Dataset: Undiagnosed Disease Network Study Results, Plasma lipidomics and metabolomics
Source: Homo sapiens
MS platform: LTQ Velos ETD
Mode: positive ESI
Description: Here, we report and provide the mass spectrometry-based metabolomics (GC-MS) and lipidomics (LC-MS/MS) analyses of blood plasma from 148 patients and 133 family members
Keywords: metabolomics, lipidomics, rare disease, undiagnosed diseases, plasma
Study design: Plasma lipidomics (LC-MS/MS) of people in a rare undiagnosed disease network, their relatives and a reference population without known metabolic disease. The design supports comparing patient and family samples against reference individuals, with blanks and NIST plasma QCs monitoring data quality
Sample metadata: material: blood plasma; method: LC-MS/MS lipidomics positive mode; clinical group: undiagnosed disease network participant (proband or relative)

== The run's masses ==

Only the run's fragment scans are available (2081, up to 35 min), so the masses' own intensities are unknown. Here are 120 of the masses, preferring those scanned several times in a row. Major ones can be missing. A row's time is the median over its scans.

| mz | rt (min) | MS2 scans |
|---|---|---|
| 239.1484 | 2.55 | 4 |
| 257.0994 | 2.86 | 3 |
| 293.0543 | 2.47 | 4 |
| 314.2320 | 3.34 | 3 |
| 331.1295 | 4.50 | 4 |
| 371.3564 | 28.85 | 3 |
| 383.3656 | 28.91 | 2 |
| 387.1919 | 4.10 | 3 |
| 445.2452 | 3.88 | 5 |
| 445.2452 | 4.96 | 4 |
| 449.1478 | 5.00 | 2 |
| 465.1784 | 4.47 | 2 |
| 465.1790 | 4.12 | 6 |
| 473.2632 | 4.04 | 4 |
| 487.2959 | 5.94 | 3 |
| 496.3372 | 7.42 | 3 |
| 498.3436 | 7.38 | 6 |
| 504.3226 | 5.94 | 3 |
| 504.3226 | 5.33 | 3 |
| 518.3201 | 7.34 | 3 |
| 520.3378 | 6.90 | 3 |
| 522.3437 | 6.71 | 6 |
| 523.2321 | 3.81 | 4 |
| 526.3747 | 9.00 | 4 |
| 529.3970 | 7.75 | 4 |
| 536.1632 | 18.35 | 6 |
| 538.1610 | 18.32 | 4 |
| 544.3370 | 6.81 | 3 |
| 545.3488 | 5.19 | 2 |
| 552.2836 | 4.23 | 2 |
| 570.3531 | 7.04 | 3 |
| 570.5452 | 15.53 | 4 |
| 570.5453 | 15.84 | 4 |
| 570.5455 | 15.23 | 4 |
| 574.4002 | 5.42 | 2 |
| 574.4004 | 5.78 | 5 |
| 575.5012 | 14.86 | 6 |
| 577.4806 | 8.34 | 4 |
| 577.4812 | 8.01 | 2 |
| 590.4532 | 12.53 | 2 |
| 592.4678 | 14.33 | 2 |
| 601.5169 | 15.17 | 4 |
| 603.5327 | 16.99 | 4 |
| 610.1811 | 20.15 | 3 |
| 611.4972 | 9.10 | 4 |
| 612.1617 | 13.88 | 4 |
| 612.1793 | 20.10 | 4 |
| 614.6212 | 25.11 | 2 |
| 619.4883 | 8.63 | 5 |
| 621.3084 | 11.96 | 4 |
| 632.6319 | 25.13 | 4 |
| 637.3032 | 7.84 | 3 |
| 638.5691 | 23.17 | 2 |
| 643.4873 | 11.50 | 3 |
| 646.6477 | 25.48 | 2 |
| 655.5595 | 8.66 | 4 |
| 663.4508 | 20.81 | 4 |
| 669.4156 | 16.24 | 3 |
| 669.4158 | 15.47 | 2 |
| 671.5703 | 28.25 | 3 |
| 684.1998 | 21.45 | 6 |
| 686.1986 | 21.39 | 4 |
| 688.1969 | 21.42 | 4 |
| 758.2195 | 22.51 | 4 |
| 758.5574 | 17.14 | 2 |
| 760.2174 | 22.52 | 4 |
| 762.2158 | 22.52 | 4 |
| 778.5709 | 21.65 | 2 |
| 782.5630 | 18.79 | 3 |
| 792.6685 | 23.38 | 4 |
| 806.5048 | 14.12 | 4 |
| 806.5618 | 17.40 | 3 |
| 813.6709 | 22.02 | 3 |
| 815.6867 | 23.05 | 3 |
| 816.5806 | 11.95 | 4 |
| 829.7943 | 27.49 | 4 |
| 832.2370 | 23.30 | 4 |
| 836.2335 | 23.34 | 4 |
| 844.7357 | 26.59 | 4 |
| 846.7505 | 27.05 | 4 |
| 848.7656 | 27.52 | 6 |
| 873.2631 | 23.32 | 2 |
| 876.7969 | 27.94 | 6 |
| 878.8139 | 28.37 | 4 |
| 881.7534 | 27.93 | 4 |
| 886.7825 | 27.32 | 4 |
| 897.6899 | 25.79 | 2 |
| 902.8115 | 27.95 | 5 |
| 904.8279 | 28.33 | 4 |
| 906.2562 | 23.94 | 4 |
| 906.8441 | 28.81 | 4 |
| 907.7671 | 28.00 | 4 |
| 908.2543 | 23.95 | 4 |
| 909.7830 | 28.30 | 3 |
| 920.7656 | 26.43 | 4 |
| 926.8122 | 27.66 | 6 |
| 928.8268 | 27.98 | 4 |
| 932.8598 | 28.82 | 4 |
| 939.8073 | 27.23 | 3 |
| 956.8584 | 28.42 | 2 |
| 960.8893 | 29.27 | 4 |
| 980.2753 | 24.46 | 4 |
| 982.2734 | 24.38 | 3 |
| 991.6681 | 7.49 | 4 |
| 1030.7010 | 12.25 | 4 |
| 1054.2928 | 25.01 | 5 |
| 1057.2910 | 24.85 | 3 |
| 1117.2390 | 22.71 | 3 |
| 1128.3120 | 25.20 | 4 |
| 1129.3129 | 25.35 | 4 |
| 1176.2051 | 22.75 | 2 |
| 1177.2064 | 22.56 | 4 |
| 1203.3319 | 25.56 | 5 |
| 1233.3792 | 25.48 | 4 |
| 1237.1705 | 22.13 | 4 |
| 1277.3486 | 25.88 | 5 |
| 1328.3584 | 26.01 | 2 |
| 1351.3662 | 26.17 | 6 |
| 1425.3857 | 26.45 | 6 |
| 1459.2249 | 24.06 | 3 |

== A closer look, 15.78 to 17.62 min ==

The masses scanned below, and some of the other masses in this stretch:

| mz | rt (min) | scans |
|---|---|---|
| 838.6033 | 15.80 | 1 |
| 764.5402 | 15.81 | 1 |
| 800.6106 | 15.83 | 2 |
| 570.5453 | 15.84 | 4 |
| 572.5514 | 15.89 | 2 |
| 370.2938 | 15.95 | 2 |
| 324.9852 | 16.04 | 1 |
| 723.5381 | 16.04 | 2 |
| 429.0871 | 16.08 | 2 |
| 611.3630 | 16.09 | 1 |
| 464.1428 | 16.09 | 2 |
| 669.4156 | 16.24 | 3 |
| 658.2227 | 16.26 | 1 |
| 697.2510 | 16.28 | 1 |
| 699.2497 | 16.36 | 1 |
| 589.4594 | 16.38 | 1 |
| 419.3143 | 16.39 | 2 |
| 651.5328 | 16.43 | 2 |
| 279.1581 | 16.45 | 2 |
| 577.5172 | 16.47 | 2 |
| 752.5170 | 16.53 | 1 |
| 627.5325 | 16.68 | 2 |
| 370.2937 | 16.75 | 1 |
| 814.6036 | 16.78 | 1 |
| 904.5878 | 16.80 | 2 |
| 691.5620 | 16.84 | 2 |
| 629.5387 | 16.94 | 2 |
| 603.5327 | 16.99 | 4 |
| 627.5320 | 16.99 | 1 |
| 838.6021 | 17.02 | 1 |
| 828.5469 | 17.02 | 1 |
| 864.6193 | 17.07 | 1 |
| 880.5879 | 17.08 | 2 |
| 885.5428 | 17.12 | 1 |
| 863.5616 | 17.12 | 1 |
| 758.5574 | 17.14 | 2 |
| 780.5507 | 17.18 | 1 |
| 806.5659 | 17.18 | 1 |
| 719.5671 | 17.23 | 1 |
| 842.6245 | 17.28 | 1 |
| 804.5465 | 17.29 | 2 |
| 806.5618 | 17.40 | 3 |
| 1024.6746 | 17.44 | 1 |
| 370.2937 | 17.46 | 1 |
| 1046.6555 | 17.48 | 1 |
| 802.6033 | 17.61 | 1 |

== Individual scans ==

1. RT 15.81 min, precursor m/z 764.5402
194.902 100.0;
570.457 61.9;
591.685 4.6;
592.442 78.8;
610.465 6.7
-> Ion formula probably C40H79NO10P+. A better scan would help confirm this.

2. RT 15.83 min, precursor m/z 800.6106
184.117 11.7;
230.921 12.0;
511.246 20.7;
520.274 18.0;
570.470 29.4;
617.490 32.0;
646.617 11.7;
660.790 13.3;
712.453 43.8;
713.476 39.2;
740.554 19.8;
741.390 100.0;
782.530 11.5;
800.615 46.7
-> Ion formula probably C45H87NO8P+. A better scan would help confirm this. Some main peaks are unassigned, so the spectrum may be mixed.

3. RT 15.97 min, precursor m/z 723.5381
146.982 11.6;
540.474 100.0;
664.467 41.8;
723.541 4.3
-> Losses from the precursor: C3H9N to 664.467. Tentatively the lipid SM 34:2;O2 (C39H77N2O6P, [M+Na]+). (p = 0.55)

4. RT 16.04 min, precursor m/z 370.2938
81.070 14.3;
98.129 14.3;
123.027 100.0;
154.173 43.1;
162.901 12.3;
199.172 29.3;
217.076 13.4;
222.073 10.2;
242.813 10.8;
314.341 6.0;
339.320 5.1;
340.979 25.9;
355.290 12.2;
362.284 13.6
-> Ion formula probably C21H40NO4+. Some main peaks are unassigned, so the spectrum may be mixed.

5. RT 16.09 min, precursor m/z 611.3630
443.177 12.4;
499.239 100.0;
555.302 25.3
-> Losses from the precursor: C4H8 to 555.302. Ion formula probably C40H52O3P+. (p = 0.66). Likely class: Benzene and substituted derivatives.
Chance of each structure for C40H51O3P [M+H]+: CC(C)(C)c1ccc(OP(Oc2ccc(-c3ccccc3)cc2)Oc2ccc(C(C)(C)C)cc2C(C)(C)C)c(C(C)(C)C)c1 (in silico), p=0.10 | something else, p=0.90

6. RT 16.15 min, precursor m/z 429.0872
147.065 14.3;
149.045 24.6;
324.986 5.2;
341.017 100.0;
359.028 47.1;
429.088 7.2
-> Reads as siloxane background ion. (p = 0.95)

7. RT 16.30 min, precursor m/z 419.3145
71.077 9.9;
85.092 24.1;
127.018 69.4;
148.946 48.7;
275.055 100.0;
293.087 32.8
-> Composition C26H43O4+; not identified further. A better scan would help confirm this. Some main peaks are unassigned, so the spectrum may be mixed.

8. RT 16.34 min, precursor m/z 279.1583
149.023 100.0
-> Likely formula C16H22O4 ([M+H]+, ion C16H23O4+). (p = 0.91) Likely class: Benzene and substituted derivatives.

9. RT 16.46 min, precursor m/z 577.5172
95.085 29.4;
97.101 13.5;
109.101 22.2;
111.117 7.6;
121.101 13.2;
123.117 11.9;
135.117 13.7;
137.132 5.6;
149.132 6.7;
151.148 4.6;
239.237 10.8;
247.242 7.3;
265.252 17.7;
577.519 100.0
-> Composition C37H69O4+; not identified further. (p = 1.00) Likely class: Glycerolipids.

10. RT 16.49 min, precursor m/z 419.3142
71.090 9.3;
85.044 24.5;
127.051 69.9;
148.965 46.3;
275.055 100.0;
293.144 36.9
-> Composition C26H43O4+; not identified further. A better scan would help confirm this. Some main peaks are unassigned, so the spectrum may be mixed.

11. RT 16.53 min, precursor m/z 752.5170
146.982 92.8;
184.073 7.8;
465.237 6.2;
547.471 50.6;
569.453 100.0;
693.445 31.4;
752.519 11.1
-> Likely formula C40H76NO8P ([M+Na]+, ion C40H76NNaO8P+). (p = 0.99) Likely class: Glycerophospholipids.

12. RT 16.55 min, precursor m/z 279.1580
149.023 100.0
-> Likely formula C16H22O4 ([M+H]+, ion C16H23O4+). (p = 0.77). Likely class: Benzene and substituted derivatives.
Chance of each structure for C16H22O4 [M+H]+: Dibutyl phthalate, CCCCOC(=O)c1ccccc1C(=O)OCCCC, p=0.27 | Diisobutyl phthalate, CC(C)COC(=O)c1ccccc1C(=O)OCC(C)C, p=0.06 | Octyl hydrogen phthalate, CCCCCCCCOC(=O)c1ccccc1C(=O)O, p=0.05 | something else, p=0.62

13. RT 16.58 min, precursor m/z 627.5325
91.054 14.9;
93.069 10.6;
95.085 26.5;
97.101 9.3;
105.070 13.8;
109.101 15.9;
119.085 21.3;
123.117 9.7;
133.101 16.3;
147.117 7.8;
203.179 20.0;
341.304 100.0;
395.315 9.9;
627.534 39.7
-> Ion formula probably C41H71O4+.

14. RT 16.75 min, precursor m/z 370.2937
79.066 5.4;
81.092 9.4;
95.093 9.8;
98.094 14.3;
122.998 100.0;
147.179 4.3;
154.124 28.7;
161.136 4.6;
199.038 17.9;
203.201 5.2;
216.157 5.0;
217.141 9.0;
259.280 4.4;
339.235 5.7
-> Ion formula probably C21H40NO4+.

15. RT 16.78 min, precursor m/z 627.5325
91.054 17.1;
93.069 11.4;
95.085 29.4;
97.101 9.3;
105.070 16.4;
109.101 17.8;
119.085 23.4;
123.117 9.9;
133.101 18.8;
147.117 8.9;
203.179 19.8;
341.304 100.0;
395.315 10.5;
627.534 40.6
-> Ion formula probably C41H71O4+.

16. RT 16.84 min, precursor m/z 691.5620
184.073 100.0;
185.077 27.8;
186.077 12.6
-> Reads as inorganic or metal-containing ion. A better scan would help confirm this. (p = 0.78)

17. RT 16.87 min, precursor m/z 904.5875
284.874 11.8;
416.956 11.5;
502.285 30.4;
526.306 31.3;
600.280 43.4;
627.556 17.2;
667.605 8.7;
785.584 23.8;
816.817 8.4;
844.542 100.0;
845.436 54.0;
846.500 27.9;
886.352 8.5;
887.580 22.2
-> Tentatively the lipid PI 38:4 (C47H83O13P, [M+NH4]+).

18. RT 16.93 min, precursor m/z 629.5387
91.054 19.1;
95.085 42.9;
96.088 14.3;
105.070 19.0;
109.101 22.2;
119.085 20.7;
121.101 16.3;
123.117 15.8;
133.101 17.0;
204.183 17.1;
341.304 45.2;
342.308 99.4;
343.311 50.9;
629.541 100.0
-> Ion formula probably C41H71O4+. What was isolated is the M+2 isotope of that ion. (p = 0.88)

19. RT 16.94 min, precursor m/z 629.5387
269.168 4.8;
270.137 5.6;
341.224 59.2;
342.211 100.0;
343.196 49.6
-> Composition C41H71O4+; not identified further. What was isolated is the M+2 isotope of that ion.

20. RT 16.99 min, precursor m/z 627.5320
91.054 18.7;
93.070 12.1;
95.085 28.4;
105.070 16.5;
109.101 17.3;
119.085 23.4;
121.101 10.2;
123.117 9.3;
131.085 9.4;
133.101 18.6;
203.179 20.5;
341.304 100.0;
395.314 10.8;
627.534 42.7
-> Ion formula probably C41H71O4+.

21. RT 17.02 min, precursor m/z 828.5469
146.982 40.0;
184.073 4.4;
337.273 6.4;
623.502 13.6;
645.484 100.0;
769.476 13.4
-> Likely formula C46H80NO8P ([M+Na]+, ion C46H80NNaO8P+). (p = 0.99) Likely class: Glycerophospholipids.

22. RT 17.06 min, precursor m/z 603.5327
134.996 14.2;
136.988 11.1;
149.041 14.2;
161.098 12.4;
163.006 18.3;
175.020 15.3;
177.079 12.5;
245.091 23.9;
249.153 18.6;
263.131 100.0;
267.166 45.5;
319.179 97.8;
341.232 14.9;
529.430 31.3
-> Composition C39H71O4+; not identified further. A better scan would help confirm this. Some main peaks are unassigned, so the spectrum may be mixed.

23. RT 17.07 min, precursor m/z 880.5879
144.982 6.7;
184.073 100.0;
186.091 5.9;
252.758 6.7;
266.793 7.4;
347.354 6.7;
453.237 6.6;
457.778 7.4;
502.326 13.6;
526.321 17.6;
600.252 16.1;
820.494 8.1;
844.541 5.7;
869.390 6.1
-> Ion formula probably C45H87NO13P+. A better scan would help confirm this. (p = 0.69)

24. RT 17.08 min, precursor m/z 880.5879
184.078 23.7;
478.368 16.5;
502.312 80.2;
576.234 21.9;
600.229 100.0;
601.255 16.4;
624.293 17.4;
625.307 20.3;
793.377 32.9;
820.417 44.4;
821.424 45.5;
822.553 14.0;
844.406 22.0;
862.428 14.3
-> Ion formula probably C45H87NO13P+. A better scan would help confirm this. Some main peaks are unassigned, so the spectrum may be mixed.

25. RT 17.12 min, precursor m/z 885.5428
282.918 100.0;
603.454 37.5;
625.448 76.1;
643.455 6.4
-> Composition C45H83NaO13P+; not identified further. A better scan would help confirm this.

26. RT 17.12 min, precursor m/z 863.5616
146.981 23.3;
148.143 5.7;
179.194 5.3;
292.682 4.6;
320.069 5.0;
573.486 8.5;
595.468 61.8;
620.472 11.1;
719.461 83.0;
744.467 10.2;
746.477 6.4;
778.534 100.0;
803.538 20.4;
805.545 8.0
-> Ion formula probably C45H84O13P+. A better scan would help confirm this. (p = 0.73)

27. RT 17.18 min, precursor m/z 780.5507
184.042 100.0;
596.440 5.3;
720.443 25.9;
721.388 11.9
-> Ion formula probably C44H79NO8P+. Some main peaks are unassigned, so the spectrum may be mixed.

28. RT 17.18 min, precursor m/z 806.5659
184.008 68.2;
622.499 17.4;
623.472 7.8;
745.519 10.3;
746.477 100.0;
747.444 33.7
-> Ion formula probably C46H81NO8P+. A better scan would help confirm this. Some main peaks are unassigned, so the spectrum may be mixed.

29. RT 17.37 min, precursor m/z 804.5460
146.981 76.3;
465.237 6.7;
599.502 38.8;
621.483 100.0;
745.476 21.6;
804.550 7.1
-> Likely formula C44H80NO8P ([M+Na]+, ion C44H80NNaO8P+). (p = 0.94) Likely class: Glycerophospholipids.

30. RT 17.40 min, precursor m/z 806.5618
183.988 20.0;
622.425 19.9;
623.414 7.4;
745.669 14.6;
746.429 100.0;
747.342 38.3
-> Composition C46H81NO8P+; not identified further. A better scan would help confirm this. Some main peaks are unassigned, so the spectrum may be mixed.

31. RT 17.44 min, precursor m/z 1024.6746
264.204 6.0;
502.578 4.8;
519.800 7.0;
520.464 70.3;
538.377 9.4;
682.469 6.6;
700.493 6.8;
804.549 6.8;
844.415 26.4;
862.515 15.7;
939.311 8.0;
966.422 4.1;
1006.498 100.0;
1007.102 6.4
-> Ion formula probably C52H98NO18+. A better scan would help confirm this. Some main peaks are unassigned, so the spectrum may be mixed.

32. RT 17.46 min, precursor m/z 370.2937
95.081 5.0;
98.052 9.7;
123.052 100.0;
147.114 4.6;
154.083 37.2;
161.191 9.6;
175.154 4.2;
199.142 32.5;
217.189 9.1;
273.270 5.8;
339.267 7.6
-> Ion formula probably C21H40NO4+. (p = 0.80)

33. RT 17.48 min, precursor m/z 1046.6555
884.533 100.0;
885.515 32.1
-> Ion formula probably C52H97NNaO18+. This ion alone may not settle the call. (p = 0.72)

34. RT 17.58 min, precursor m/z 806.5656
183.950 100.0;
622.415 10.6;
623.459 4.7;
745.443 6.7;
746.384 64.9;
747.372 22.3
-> Ion formula probably C46H81NO8P+. Some main peaks are unassigned, so the spectrum may be mixed.

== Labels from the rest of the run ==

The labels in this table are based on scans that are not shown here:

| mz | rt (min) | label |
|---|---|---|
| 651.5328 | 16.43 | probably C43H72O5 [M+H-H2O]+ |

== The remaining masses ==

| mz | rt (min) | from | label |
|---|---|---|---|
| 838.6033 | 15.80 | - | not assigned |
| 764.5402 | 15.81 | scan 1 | tentatively C40H79NO10P+ |
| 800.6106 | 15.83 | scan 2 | tentatively C45H87NO8P+ (the spectrum may be mixed) |
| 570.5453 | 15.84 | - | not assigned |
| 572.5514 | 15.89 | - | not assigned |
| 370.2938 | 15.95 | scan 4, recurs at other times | tentatively C21H40NO4+ (the spectrum may be mixed) (perhaps background, or a peak's tail) |
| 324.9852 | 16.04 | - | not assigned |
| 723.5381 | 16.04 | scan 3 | tentatively SM 34:2;O2, C39H77N2O6P [M+Na]+ |
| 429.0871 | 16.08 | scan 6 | probably a siloxane background ion |
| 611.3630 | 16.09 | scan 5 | tentatively C40H52O3P+ |
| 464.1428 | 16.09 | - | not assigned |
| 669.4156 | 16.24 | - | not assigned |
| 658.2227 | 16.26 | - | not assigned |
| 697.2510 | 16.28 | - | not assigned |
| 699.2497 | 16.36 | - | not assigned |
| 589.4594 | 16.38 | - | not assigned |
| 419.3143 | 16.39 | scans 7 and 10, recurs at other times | probably C26H43O4+ (the spectrum may be mixed) (perhaps background, or a peak's tail) |
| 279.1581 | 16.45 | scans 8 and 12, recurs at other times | probably C16H22O4 [M+H]+ (perhaps background, or a peak's tail) |
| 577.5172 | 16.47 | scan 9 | C37H69O4+ |
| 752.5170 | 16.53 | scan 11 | probably C40H76NO8P [M+Na]+ |
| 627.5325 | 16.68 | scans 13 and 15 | tentatively C41H71O4+ |
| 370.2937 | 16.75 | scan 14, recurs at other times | tentatively C21H40NO4+ (perhaps background, or a peak's tail) |
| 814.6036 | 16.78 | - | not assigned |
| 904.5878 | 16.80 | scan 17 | tentatively PI 38:4, C47H83O13P [M+NH4]+ |
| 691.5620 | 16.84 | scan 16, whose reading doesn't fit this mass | not assigned |
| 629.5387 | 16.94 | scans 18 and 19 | perhaps an isotope peak of C41H71O4+ |
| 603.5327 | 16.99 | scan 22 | probably C39H71O4+ (the spectrum may be mixed) |
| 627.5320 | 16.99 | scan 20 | tentatively C41H71O4+ |
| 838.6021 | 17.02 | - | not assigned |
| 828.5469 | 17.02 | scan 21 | probably C46H80NO8P [M+Na]+ |
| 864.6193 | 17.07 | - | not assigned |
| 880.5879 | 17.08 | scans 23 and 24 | tentatively C45H87NO13P+ |
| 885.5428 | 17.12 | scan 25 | probably C45H83NaO13P+ |
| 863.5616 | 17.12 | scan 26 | tentatively C45H84O13P+ |
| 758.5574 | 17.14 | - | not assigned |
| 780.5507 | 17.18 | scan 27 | tentatively C44H79NO8P+ (the spectrum may be mixed) |
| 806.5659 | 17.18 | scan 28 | tentatively C46H81NO8P+ (the spectrum may be mixed) |
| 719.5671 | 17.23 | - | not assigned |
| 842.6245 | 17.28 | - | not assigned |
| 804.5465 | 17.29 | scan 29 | probably C44H80NO8P [M+Na]+ |
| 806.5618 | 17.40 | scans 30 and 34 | probably C46H81NO8P+ (the spectrum may be mixed) |
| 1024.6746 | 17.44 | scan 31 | tentatively C52H98NO18+ (the spectrum may be mixed) |
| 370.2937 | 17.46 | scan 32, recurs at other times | tentatively C21H40NO4+ (perhaps background, or a peak's tail) |
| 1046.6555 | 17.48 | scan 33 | tentatively C52H97NNaO18+ |
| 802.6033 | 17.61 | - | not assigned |